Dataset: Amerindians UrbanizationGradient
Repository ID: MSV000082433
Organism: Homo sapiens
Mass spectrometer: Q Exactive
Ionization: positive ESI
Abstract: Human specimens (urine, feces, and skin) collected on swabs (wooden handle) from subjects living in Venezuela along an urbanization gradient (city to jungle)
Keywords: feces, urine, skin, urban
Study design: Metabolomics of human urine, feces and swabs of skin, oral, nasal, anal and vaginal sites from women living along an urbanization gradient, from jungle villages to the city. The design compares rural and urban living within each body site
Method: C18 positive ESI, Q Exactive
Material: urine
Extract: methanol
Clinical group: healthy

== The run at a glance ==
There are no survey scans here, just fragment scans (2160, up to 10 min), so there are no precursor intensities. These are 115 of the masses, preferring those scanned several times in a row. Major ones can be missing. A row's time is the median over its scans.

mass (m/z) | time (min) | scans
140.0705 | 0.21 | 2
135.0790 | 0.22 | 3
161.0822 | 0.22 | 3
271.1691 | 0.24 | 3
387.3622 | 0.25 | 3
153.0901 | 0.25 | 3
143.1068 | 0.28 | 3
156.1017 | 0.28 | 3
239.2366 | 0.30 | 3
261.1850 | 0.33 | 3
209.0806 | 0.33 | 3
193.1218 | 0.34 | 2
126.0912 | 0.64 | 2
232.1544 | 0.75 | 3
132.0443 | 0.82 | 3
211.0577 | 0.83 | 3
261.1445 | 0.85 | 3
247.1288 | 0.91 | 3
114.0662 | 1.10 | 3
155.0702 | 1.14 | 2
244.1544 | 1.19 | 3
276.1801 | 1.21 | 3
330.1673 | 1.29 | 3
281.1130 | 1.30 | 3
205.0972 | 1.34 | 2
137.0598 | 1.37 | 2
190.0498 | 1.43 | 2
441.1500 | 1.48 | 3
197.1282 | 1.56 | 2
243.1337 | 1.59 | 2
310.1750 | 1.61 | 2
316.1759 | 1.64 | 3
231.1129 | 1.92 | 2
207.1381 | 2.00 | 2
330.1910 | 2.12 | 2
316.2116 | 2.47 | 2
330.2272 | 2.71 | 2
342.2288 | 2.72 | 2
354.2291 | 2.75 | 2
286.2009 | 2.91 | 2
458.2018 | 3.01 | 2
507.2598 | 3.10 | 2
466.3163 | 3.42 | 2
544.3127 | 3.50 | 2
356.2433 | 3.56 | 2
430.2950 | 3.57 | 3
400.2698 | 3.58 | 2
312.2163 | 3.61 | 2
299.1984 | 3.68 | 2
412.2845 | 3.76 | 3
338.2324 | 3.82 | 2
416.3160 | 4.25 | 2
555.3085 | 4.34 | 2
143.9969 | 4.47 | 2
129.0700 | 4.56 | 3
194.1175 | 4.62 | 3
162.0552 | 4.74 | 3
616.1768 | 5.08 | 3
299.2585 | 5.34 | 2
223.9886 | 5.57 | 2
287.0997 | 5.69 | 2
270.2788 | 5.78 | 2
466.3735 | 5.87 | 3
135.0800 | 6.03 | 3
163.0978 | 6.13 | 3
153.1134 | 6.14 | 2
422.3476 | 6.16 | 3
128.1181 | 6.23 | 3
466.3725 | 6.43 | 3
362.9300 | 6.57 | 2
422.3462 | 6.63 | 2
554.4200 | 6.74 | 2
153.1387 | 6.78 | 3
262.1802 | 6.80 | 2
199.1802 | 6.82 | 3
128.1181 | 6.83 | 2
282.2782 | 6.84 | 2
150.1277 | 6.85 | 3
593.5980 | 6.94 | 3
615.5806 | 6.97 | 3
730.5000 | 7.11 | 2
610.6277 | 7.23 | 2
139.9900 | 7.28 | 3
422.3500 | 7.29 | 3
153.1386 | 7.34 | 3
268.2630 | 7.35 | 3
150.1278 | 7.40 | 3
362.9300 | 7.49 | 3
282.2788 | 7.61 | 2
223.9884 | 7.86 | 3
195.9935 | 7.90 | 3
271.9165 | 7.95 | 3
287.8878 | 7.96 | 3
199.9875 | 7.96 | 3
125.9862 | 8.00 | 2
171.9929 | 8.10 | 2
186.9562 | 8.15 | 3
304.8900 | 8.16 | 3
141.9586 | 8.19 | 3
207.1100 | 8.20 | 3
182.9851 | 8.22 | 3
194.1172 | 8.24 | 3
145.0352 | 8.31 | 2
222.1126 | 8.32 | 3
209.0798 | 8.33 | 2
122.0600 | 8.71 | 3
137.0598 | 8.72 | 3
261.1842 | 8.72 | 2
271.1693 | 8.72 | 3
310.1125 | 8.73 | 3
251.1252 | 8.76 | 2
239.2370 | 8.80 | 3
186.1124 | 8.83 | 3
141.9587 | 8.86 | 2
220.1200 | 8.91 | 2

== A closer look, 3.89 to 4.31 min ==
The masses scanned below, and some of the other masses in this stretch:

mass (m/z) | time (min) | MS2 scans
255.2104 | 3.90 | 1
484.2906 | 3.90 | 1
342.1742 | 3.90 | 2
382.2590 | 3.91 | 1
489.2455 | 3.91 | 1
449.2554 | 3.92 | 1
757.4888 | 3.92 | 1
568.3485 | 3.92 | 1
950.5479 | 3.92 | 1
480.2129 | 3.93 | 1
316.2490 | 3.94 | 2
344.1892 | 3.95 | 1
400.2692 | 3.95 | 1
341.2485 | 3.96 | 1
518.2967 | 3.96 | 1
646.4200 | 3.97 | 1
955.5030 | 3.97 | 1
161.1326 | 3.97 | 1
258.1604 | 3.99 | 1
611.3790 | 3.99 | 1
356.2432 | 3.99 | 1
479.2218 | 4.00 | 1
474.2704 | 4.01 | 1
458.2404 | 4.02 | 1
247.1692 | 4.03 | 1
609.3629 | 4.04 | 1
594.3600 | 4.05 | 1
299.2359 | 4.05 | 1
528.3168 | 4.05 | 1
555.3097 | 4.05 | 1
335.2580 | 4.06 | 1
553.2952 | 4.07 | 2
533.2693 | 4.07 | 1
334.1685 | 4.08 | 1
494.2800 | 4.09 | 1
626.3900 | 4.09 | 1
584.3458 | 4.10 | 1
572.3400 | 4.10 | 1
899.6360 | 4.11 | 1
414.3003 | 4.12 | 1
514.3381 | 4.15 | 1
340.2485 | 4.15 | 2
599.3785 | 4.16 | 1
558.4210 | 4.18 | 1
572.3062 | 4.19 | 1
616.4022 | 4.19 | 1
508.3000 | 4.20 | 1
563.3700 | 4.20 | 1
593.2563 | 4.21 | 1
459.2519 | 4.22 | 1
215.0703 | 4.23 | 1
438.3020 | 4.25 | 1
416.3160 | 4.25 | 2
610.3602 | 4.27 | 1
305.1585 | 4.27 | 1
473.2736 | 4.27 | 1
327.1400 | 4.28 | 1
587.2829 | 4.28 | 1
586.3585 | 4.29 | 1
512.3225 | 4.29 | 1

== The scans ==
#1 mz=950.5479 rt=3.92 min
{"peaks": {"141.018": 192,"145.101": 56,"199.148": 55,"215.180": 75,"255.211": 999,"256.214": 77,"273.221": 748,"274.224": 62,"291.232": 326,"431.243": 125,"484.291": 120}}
[2M+NH4]+ of C25H38O8; a weak lead is Androsterone glucuronide, CC12CCC3C(CCC4CC(OC5OC(C(=O)O)C(O)C(O)C5O)CCC43C)C1CCC2=O or something close to it. Confidence 0.69. Likely class: Steroids and steroid derivatives. This ion alone may not settle the call.
Peak formulas, by exact mass: 141.018 = C6H5O4+; 145.101 = C11H13+; 199.148 = C15H19+; 215.180 = C16H23+; 255.211 = C19H27+; 273.221 = C19H29O+; 291.232 = C19H31O2+; 431.243 = C25H35O6+; 484.291 = C25H42NO8+

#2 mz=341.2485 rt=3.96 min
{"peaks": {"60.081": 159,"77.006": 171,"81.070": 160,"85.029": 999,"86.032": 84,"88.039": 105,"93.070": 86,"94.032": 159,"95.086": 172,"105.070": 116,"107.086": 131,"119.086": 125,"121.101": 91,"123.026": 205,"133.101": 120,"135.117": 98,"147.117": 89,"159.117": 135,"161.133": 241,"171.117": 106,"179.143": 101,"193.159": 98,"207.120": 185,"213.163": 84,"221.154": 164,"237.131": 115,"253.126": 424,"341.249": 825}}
Tentative composition C23H33O2+. Confidence 0.74.
Peak formulas, by exact mass: 81.070 = C6H9+; 85.029 = C4H5O2+; 93.070 = C7H9+; 95.086 = C7H11+; 105.070 = C8H9+; 107.086 = C8H11+; 119.086 = C9H11+; 121.101 = C9H13+; 133.101 = C10H13+; 135.117 = C10H15+; 147.117 = C11H15+; 159.117 = C12H15+; 161.133 = C12H17+; 171.117 = C13H15+; 179.143 = C12H19O+; 193.159 = C13H21O+; 213.163 = C16H21+; 221.154 = C14H21O2+; 341.249 = C23H33O2+ precursor

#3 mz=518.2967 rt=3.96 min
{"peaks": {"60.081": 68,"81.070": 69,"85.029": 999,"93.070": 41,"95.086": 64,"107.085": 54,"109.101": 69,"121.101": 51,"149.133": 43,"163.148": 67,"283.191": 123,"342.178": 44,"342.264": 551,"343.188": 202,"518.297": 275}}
Mass differences fit C6H8O6 to 342.264. Fragments with one fitting formula: 163.148 C12H19+, 121.101 C9H13+, 109.101 C8H13+, 107.085 C8H11+, 95.086 C7H11+, 85.029 C4H5O2+, 81.070 C6H9+, 60.081 C3H10N+. No confident formula. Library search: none.

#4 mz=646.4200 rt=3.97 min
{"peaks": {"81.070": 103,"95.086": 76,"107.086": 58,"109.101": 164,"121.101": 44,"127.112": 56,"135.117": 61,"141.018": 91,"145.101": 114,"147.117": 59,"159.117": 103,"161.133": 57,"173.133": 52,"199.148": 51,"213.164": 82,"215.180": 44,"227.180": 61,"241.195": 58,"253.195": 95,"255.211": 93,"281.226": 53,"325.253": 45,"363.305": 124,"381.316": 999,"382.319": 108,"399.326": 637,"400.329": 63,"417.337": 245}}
Ion C33H60NO11+, likely [M+NH4]+ of C33H56O11; structure open.

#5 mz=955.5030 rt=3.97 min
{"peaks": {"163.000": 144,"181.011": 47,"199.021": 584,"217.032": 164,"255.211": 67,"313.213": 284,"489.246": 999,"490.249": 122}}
Comes out with scan 1, and the two masses fit one molecule, C25H38O8, as [2M+NH4]+ there and [2M+Na]+ here. That would make the ion C50H76NaO16+.
Peak formulas, by exact mass: 163.000 = C6H4NaO4+; 181.011 = C6H6NaO5+; 199.021 = C6H8NaO6+; 217.032 = C6H10NaO7+; 255.211 = C19H27+; 313.213 = C19H30NaO2+

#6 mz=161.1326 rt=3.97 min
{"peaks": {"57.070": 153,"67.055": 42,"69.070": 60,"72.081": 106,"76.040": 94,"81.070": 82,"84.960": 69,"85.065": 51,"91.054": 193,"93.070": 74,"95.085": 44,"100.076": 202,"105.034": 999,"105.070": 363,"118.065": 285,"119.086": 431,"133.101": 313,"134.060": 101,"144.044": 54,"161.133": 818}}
Tentative composition C12H17+.

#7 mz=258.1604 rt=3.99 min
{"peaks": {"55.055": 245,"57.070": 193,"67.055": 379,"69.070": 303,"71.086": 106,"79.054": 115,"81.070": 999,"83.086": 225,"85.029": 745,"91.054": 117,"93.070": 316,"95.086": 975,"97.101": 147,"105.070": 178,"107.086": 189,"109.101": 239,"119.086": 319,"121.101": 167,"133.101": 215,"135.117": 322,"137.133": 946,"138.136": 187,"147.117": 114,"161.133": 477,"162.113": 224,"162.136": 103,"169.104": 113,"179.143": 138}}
Fragments with one fitting formula: 161.133 C12H17+, 147.117 C11H15+, 137.133 C10H17+, 135.117 C10H15+, 133.101 C10H13+, 121.101 C9H13+, 119.086 C9H11+, 109.101 C8H13+, 107.086 C8H11+, 105.070 C8H9+, 97.101 C7H13+, 95.086 C7H11+, 93.070 C7H9+, 91.054 C7H7+, 83.086 C6H11+, 81.070 C6H9+, 79.054 C6H7+, 71.086 C5H11+, 69.070 C5H9+, 67.055 C5H7+, 57.070 C4H9+, 55.055 C4H7+. Tentative formulas, best first: C15H20N3O+ 0.47. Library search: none.

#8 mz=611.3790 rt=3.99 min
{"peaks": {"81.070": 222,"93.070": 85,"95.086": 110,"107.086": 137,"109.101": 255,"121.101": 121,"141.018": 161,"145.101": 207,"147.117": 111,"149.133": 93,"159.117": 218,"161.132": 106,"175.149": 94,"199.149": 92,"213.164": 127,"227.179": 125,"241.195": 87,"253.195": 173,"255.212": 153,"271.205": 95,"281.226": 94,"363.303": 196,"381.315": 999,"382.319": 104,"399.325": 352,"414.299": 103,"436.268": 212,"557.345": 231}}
Ion formula C33H55O10+; adduct and structure open. Confidence 0.93. Likely class: Steroids and steroid derivatives.
Peak formulas, by exact mass: 81.070 = C6H9+; 93.070 = C7H9+; 95.086 = C7H11+; 107.086 = C8H11+; 109.101 = C8H13+; 121.101 = C9H13+; 141.018 = C6H5O4+; 145.101 = C11H13+; 147.117 = C11H15+; 149.133 = C11H17+; 159.117 = C12H15+; 161.132 = C12H17+; 175.149 = C13H19+; 199.149 = C15H19+; 213.164 = C16H21+; 227.179 = C17H23+; 241.195 = C18H25+; 253.195 = C19H25+; 271.205 = C19H27O+; 281.226 = C21H29+; 381.315 = C27H41O+; 399.325 = C27H43O2+; 557.345 = C33H49O7+ (3 H2O lost)

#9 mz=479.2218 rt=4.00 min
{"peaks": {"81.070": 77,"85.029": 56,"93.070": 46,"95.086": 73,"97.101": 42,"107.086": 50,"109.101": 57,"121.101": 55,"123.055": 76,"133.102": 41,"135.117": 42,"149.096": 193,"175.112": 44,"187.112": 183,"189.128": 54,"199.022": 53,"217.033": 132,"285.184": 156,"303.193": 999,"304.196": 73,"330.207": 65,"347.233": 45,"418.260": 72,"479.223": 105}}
Fragments with one fitting formula: 149.096 C10H13O+, 123.055 C6H7N2O+, 121.101 C9H13+, 109.101 C8H13+, 107.086 C8H11+, 95.086 C7H11+, 85.029 C4H5O2+, 81.070 C6H9+. Tentative formulas, best first: C24H35N2O6S+ 0.10. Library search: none.

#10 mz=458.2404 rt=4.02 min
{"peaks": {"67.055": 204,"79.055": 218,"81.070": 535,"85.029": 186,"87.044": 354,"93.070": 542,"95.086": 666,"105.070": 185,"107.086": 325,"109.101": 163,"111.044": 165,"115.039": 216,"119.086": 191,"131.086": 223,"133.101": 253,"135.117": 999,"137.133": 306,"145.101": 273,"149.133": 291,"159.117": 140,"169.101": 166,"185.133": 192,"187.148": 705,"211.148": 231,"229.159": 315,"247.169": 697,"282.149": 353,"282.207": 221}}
Tentative composition C22H36NO9+. Confidence 0.63.
Peak formulas, by exact mass: 67.055 = C5H7+; 79.055 = C6H7+; 81.070 = C6H9+; 85.029 = C4H5O2+; 87.044 = C4H7O2+; 93.070 = C7H9+; 95.086 = C7H11+; 105.070 = C8H9+; 107.086 = C8H11+; 109.101 = C8H13+; 111.044 = C6H7O2+; 115.039 = C5H7O3+; 119.086 = C9H11+; 131.086 = C10H11+; 133.101 = C10H13+; 135.117 = C10H15+; 137.133 = C10H17+; 145.101 = C11H13+; 149.133 = C11H17+; 159.117 = C12H15+; 169.101 = C13H13+; 185.133 = C14H17+; 187.148 = C14H19+; 211.148 = C16H19+; 229.159 = C16H21O+; 247.169 = C16H23O2+; 282.207 = C16H28NO3+

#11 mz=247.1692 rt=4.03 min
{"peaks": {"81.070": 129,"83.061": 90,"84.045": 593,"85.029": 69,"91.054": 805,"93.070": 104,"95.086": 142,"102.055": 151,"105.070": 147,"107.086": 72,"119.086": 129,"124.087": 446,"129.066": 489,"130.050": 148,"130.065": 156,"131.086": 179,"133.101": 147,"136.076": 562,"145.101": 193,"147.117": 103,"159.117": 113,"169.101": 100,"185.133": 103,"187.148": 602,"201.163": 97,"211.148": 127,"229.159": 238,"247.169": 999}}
Tentative composition C16H23O2+. Confidence 0.50.
Peak formulas, by exact mass: 81.070 = C6H9+; 85.029 = C4H5O2+; 91.054 = C7H7+; 93.070 = C7H9+; 95.086 = C7H11+; 105.070 = C8H9+; 107.086 = C8H11+; 119.086 = C9H11+; 131.086 = C10H11+; 133.101 = C10H13+; 145.101 = C11H13+; 147.117 = C11H15+; 159.117 = C12H15+ (C4H8O2 lost); 169.101 = C13H13+; 185.133 = C14H17+ (C2H6O2 lost); 187.148 = C14H19+ (C2H4O2 lost); 201.163 = C15H21+ (CH2O2 lost); 211.148 = C16H19+ (2 H2O lost); 229.159 = C16H21O+ (H2O lost); 247.169 = C16H23O2+ precursor

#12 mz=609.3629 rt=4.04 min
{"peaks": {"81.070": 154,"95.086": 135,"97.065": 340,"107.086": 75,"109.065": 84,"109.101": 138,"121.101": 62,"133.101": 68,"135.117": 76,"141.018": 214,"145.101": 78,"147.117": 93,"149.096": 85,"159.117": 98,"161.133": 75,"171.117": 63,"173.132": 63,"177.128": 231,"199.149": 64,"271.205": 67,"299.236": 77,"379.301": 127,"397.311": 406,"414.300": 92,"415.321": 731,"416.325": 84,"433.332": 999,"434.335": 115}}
Ion C33H53O10+, likely [M+H]+ of C33H52O10; structure open. Confidence 0.89.
Peak formulas, by exact mass: 81.070 = C6H9+; 95.086 = C7H11+; 97.065 = C6H9O+; 107.086 = C8H11+; 109.065 = C7H9O+; 109.101 = C8H13+; 121.101 = C9H13+; 133.101 = C10H13+; 135.117 = C10H15+; 141.018 = C6H5O4+; 145.101 = C11H13+; 147.117 = C11H15+; 149.096 = C10H13O+; 159.117 = C12H15+; 161.133 = C12H17+; 171.117 = C13H15+; 173.132 = C13H17+; 177.128 = C12H17O+; 199.149 = C15H19+; 271.205 = C19H27O+; 299.236 = C21H31O+; 379.301 = C27H39O+; 397.311 = C27H41O2+; 415.321 = C27H43O3+; 433.332 = C27H45O4+

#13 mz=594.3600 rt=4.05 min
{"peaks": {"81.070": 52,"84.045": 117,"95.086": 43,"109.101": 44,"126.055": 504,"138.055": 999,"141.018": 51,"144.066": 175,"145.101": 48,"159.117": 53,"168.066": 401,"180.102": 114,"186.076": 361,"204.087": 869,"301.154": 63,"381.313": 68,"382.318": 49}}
[M+H]+ of C32H51NO9; a weak lead is CC(=O)NC1C(OC2C=C3CC(O)CCC3(C)C3CCC4(C)C(C(C)CCC(=O)O)CCC4C23)OC(CO)C(O)C1O or something close to it. Confidence 0.51. Likely class: Steroids and steroid derivatives.
Peak formulas, by exact mass: 81.070 = C6H9+; 84.045 = C4H6NO+; 95.086 = C7H11+; 109.101 = C8H13+; 126.055 = C6H8NO2+; 138.055 = C7H8NO2+; 141.018 = C6H5O4+; 144.066 = C6H10NO3+; 145.101 = C11H13+; 159.117 = C12H15+; 168.066 = C8H10NO3+; 180.102 = C10H14NO2+; 186.076 = C8H12NO4+; 204.087 = C8H14NO5+; 381.313 = C27H41O+
Chance of each structure: 34% CC(=O)NC1C(OC2C=C3CC(O)CCC3(C)C3CCC4(C)C(C(C)CCC(=O)O)CCC4C23)OC(CO)C(O)C1O as [M+H]+; 8% CC(=O)NC1C(OC2CCC3(C)C(C2)C(O)C(O)C2C4CCC(C(C)CCC(=O)O)C4(C)CCC23)OC(CO)C(O)C1O as [M+H-H2O]+; 58% other

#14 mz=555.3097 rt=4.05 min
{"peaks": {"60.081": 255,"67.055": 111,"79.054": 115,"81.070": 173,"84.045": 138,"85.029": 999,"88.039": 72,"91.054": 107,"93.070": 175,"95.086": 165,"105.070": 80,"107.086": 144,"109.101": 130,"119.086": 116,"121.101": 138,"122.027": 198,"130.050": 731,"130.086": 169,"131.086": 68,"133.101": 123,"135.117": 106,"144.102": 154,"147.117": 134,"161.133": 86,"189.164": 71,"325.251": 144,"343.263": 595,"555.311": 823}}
Tentative composition C28H47N2O7S+. This ion alone may not settle the call. Confidence 0.68.
Peak formulas, by exact mass: 60.081 = C3H10N+; 67.055 = C5H7+; 79.054 = C6H7+; 81.070 = C6H9+; 84.045 = C4H6NO+; 85.029 = C4H5O2+; 88.039 = C3H6NO2+; 91.054 = C7H7+; 93.070 = C7H9+; 95.086 = C7H11+; 105.070 = C8H9+; 107.086 = C8H11+; 109.101 = C8H13+; 119.086 = C9H11+; 121.101 = C9H13+; 122.027 = C3H8NO2S+; 130.050 = C5H8NO3+; 130.086 = C6H12NO2+; 131.086 = C10H11+; 133.101 = C10H13+; 135.117 = C10H15+; 144.102 = C7H14NO2+; 147.117 = C11H15+; 161.133 = C12H17+; 189.164 = C14H21+; 325.251 = C23H33O+; 343.263 = C23H35O2+; 555.311 = C28H47N2O7S+ precursor

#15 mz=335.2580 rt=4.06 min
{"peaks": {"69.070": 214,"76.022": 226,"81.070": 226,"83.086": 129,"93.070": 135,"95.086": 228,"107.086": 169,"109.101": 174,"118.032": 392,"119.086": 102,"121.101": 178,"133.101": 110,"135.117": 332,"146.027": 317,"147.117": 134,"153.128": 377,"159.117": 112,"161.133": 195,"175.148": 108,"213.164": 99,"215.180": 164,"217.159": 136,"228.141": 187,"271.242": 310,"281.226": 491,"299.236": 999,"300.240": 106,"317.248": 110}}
Ion C21H35O3+, likely [M+H]+ of C21H34O3; structure open. Confidence 0.87.
Peak formulas, by exact mass: 69.070 = C5H9+; 81.070 = C6H9+; 83.086 = C6H11+; 93.070 = C7H9+; 95.086 = C7H11+; 107.086 = C8H11+; 109.101 = C8H13+; 119.086 = C9H11+; 121.101 = C9H13+; 133.101 = C10H13+; 135.117 = C10H15+; 147.117 = C11H15+; 153.128 = C10H17O+; 159.117 = C12H15+; 161.133 = C12H17+; 175.148 = C13H19+; 215.180 = C16H23+; 217.159 = C15H21O+; 271.242 = C20H31+ (CH2O2 + H2O lost); 281.226 = C21H29+ (3 H2O lost); 299.236 = C21H31O+ (2 H2O lost); 317.248 = C21H33O2+ (H2O lost)
Chance of each structure for C21H34O3 [M+H]+: 18% CC(=O)C1CCC2C3CC(O)C4CC(O)CCC4(C)C3CCC12C; 9% 5alpha-pregnan-3alpha,11beta-diol-20-one, CC(=O)C1CCC2C3CCC4CC(O)CCC4(C)C3C(O)CC12C; 8% 3alpha,12alpha-Dihydroxy-5beta-pregnan-20-one, CC(=O)C1CCC2C3CCC4CC(O)CCC4(C)C3CC(O)C12C; 7% CC(=O)C1(O)CCC2C3CCC4CC(O)CCC4(C)C3CCC21C; 58% other

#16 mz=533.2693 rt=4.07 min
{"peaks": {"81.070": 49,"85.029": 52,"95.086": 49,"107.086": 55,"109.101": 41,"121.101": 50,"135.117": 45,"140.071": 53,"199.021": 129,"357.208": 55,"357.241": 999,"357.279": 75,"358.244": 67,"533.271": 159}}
Ion C27H42NaO9+, likely [M+Na]+ of C27H42O9; structure open. Confidence 0.80. Likely class: Steroids and steroid derivatives.
Peak formulas, by exact mass: 81.070 = C6H9+; 85.029 = C4H5O2+; 95.086 = C7H11+; 107.086 = C8H11+; 109.101 = C8H13+; 121.101 = C9H13+; 135.117 = C10H15+; 199.021 = C6H8NaO6+; 357.208 = C22H29O4+; 357.241 = C21H34NaO3+; 357.279 = C24H37O2+; 533.271 = C27H42NaO9+ precursor
Chance of each structure for C27H42O9 [M+Na]+: 8% 17alpha-hydroxypregnanolone glucuronide, CC(=O)C1(O)CCC2C3CCC4CC(OC5OC(C(=O)O)C(O)C(O)C5O)CCC4(C)C3CCC21C; 6% CC12CCC(O)CC1CCC1C2CCC2(C)C(C(=O)COC3OC(C(=O)O)C(O)C(O)C3O)CCC12; 86% other

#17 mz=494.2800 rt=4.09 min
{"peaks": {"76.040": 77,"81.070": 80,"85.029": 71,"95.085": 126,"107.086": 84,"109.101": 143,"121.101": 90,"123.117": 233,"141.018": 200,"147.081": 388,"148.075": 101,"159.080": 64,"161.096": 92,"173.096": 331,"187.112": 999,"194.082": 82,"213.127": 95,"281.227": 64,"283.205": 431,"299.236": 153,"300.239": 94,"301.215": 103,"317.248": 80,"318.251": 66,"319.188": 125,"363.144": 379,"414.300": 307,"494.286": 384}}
Fragments with one fitting formula: 123.117 C9H15+, 121.101 C9H13+, 109.101 C8H13+, 107.086 C8H11+, 95.085 C7H11+, 85.029 C4H5O2+, 81.070 C6H9+, 76.040 C2H6NO2+. No confident formula. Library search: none.

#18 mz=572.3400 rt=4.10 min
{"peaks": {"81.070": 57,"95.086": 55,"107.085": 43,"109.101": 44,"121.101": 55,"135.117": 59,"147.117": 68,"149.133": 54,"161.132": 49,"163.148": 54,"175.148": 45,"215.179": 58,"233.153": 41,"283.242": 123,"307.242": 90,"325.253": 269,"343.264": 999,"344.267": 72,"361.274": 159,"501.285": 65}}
Ion C29H50NO10+, likely [M+NH4]+ of C29H46O10; structure open. Confidence 0.98. Likely class: Steroids and steroid derivatives.
Peak formulas, by exact mass: 81.070 = C6H9+; 95.086 = C7H11+; 107.085 = C8H11+; 109.101 = C8H13+; 121.101 = C9H13+; 135.117 = C10H15+; 147.117 = C11H15+; 149.133 = C11H17+; 161.132 = C12H17+; 163.148 = C12H19+; 175.148 = C13H19+; 215.179 = C16H23+; 233.153 = C15H21O2+; 283.242 = C21H31+; 307.242 = C23H31+; 343.264 = C23H35O2+; 361.274 = C23H37O3+; 501.285 = C29H41O7+
Chance of each structure for C29H46O10 [M+NH4]+: 11% CC(CC(=O)O)C1CCC2C3C(O)CC4CC(OC5OC(C(=O)O)C(O)C(O)C5O)CCC4(C)C3CCC12C; 4% CC(CC(=O)OC1OC(C(=O)O)C(O)C(O)C1O)C1CCC2C3C(O)CC4CC(O)CCC4(C)C3CCC12C; 85% other

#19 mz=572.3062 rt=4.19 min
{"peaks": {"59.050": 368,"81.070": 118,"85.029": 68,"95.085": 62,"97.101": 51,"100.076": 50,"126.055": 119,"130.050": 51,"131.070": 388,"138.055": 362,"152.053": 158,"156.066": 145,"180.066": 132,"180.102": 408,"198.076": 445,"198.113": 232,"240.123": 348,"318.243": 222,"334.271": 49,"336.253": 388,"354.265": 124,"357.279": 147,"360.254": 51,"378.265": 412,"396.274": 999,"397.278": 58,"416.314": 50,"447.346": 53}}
Tentative composition C28H46NO11+. Confidence 0.59.
Peak formulas, by exact mass: 59.050 = C3H7O+; 81.070 = C6H9+; 85.029 = C4H5O2+; 95.085 = C7H11+; 97.101 = C7H13+; 100.076 = C5H10NO+; 126.055 = C6H8NO2+; 130.050 = C5H8NO3+; 131.070 = C6H11O3+; 138.055 = C7H8NO2+; 156.066 = C7H10NO3+; 180.066 = C9H10NO3+; 180.102 = C10H14NO2+; 198.076 = C9H12NO4+; 198.113 = C10H16NO3+; 240.123 = C12H18NO4+; 318.243 = C20H32NO2+; 336.253 = C20H34NO3+; 354.265 = C20H36NO4+; 357.279 = C24H37O2+; 360.254 = C22H34NO3+; 378.265 = C22H36NO4+; 396.274 = C22H38NO5+; 416.314 = C26H42NO3+

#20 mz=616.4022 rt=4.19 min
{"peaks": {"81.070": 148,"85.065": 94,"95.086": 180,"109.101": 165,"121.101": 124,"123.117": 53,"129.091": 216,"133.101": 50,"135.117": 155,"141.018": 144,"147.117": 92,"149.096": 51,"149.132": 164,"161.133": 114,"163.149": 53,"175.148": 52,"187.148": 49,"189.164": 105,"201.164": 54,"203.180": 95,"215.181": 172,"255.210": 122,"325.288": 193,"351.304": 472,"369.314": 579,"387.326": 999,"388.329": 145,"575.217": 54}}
Fragments with one fitting formula: 163.149 C12H19+, 161.133 C12H17+, 149.132 C11H17+, 149.096 C10H13O+, 147.117 C11H15+, 135.117 C10H15+, 133.101 C10H13+, 123.117 C9H15+, 121.101 C9H13+, 109.101 C8H13+, 95.086 C7H11+, 85.065 C5H9O+, 81.070 C6H9+. Tentative formulas, best first: C36H58NO5S+ 0.12. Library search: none.

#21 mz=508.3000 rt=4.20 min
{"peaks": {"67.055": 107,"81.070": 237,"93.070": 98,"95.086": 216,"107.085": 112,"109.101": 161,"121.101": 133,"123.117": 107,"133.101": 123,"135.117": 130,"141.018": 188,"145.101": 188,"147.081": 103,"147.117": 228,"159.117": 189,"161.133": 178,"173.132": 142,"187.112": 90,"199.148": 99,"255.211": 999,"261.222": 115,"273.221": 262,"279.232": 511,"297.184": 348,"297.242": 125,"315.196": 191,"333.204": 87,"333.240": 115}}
Fragments with one fitting formula: 173.132 C13H17+, 161.133 C12H17+, 159.117 C12H15+, 147.117 C11H15+, 145.101 C11H13+, 135.117 C10H15+, 133.101 C10H13+, 123.117 C9H15+, 121.101 C9H13+, 109.101 C8H13+, 107.085 C8H11+, 95.086 C7H11+, 93.070 C7H9+, 81.070 C6H9+, 67.055 C5H7+. No confident formula. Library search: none.

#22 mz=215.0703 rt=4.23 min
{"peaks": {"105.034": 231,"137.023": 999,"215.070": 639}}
[M+H]+ of C13H10O3; probably 2,4-Dihydroxybenzophenone, O=C(c1ccccc1)c1ccc(O)cc1O or a near isomer. Confidence 0.70. Likely class: Benzene and substituted derivatives.
Peak formulas, by exact mass: 105.034 = C7H5O+; 137.023 = C7H5O3+ (C6H6 lost); 215.070 = C13H11O3+ precursor
Chance of each structure for C13H10O3 [M+H]+: 37% 2,4-Dihydroxybenzophenone, O=C(c1ccccc1)c1ccc(O)cc1O; 63% other

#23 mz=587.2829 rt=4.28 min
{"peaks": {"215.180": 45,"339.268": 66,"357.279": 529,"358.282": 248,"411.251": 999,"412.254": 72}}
Ion C30H44NaO10+, likely [M+Na]+ of C30H44O10; structure open. Confidence 0.71.
Peak formulas, by exact mass: 215.180 = C16H23+; 357.279 = C24H37O2+; 411.251 = C24H36NaO4+

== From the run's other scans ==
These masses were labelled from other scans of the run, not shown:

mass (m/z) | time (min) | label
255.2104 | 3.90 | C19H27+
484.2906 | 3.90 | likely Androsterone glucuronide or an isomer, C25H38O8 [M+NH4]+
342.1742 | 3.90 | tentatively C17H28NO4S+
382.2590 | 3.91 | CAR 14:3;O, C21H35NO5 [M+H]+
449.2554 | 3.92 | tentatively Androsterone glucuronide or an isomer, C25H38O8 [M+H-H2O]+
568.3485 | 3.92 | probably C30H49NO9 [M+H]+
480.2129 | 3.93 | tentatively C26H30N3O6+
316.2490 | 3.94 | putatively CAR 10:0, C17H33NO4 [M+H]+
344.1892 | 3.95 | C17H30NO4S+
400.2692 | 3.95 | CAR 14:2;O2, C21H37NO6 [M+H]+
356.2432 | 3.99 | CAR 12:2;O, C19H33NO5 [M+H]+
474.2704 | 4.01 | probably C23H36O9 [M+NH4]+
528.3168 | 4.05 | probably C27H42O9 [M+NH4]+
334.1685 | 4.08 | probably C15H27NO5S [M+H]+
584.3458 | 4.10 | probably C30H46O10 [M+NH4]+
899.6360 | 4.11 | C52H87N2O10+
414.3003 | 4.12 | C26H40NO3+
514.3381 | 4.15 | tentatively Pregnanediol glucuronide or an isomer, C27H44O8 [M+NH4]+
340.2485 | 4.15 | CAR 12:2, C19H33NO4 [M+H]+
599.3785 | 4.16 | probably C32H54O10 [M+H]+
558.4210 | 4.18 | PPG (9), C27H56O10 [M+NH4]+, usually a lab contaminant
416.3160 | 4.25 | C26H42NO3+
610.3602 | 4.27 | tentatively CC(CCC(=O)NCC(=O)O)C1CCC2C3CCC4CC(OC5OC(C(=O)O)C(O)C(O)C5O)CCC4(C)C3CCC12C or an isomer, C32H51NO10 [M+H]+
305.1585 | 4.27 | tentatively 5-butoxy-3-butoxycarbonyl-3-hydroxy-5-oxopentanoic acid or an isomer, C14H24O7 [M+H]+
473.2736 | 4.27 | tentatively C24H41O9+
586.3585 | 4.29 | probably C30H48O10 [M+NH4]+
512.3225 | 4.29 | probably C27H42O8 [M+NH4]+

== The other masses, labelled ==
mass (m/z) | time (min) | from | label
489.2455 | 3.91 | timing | probably [M+Na]+ of the molecule that gives 484.2906 (likely Androsterone glucuronide or an isomer)
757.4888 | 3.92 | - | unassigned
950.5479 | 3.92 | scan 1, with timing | probably [2M+NH4]+ of the molecule that gives 484.2906 (likely Androsterone glucuronide or an isomer)
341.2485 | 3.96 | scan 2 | tentatively C23H33O2+
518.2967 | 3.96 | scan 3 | unassigned
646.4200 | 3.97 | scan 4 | probably C33H56O11 [M+NH4]+
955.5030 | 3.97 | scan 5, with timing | probably [2M+Na]+ of the molecule that gives 484.2906 (likely Androsterone glucuronide or an isomer)
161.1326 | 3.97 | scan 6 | tentatively C12H17+
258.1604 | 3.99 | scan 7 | unassigned
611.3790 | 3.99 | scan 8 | C33H55O10+
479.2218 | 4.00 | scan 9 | unassigned
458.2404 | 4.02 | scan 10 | tentatively C22H36NO9+
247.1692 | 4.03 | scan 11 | tentatively C16H23O2+
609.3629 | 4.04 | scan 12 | probably C33H52O10 [M+H]+
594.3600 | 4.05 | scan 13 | tentatively CC(=O)NC1C(OC2C=C3CC(O)CCC3(C)C3CCC4(C)C(C(C)CCC(=O)O)CCC4C23)OC(CO)C(O)C1O or an isomer, C32H51NO9 [M+H]+
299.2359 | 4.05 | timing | probably [M+H-2H2O]+ of the molecule that gives 335.2580 (C21H34O3)
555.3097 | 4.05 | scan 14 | tentatively C28H47N2O7S+
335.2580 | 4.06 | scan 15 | probably C21H34O3 [M+H]+
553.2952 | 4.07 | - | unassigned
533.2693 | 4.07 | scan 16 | probably C27H42O9 [M+Na]+
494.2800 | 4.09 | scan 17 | unassigned
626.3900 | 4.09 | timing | probably [M+NH4]+ of the molecule that gives 609.3629 (C33H52O10)
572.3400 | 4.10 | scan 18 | probably C29H46O10 [M+NH4]+
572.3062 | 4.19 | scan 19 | tentatively C28H46NO11+
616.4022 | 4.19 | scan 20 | unassigned
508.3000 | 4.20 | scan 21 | unassigned
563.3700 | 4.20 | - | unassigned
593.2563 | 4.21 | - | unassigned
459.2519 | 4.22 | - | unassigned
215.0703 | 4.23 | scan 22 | likely 2,4-Dihydroxybenzophenone or an isomer, C13H10O3 [M+H]+, usually a lab contaminant
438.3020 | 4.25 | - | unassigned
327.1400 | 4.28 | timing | probably [M+Na]+ of the molecule that gives 305.1585 (C14H24O7)
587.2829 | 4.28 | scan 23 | probably C30H44O10 [M+Na]+

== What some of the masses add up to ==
- At 3.90 min, 4 masses probably come from one molecule, likely Androsterone glucuronide or an isomer (C25H38O8): 484.2906 [M+NH4]+, 489.2455 [M+Na]+, 955.5030 [2M+Na]+ and 950.5479 [2M+NH4]+.
- At 4.04 min, 2 masses probably come from one molecule, C33H52O10: 609.3629 [M+H]+ and 626.3900 [M+NH4]+.
- At 4.06 min, 2 masses probably come from one molecule, C21H34O3: 335.2580 [M+H]+ and 299.2359 [M+H-2H2O]+.
- At 4.27 min, 2 masses probably come from one molecule, tentatively 5-butoxy-3-butoxycarbonyl-3-hydroxy-5-oxopentanoic acid or an isomer (C14H24O7): 305.1585 [M+H]+ and 327.1400 [M+Na]+.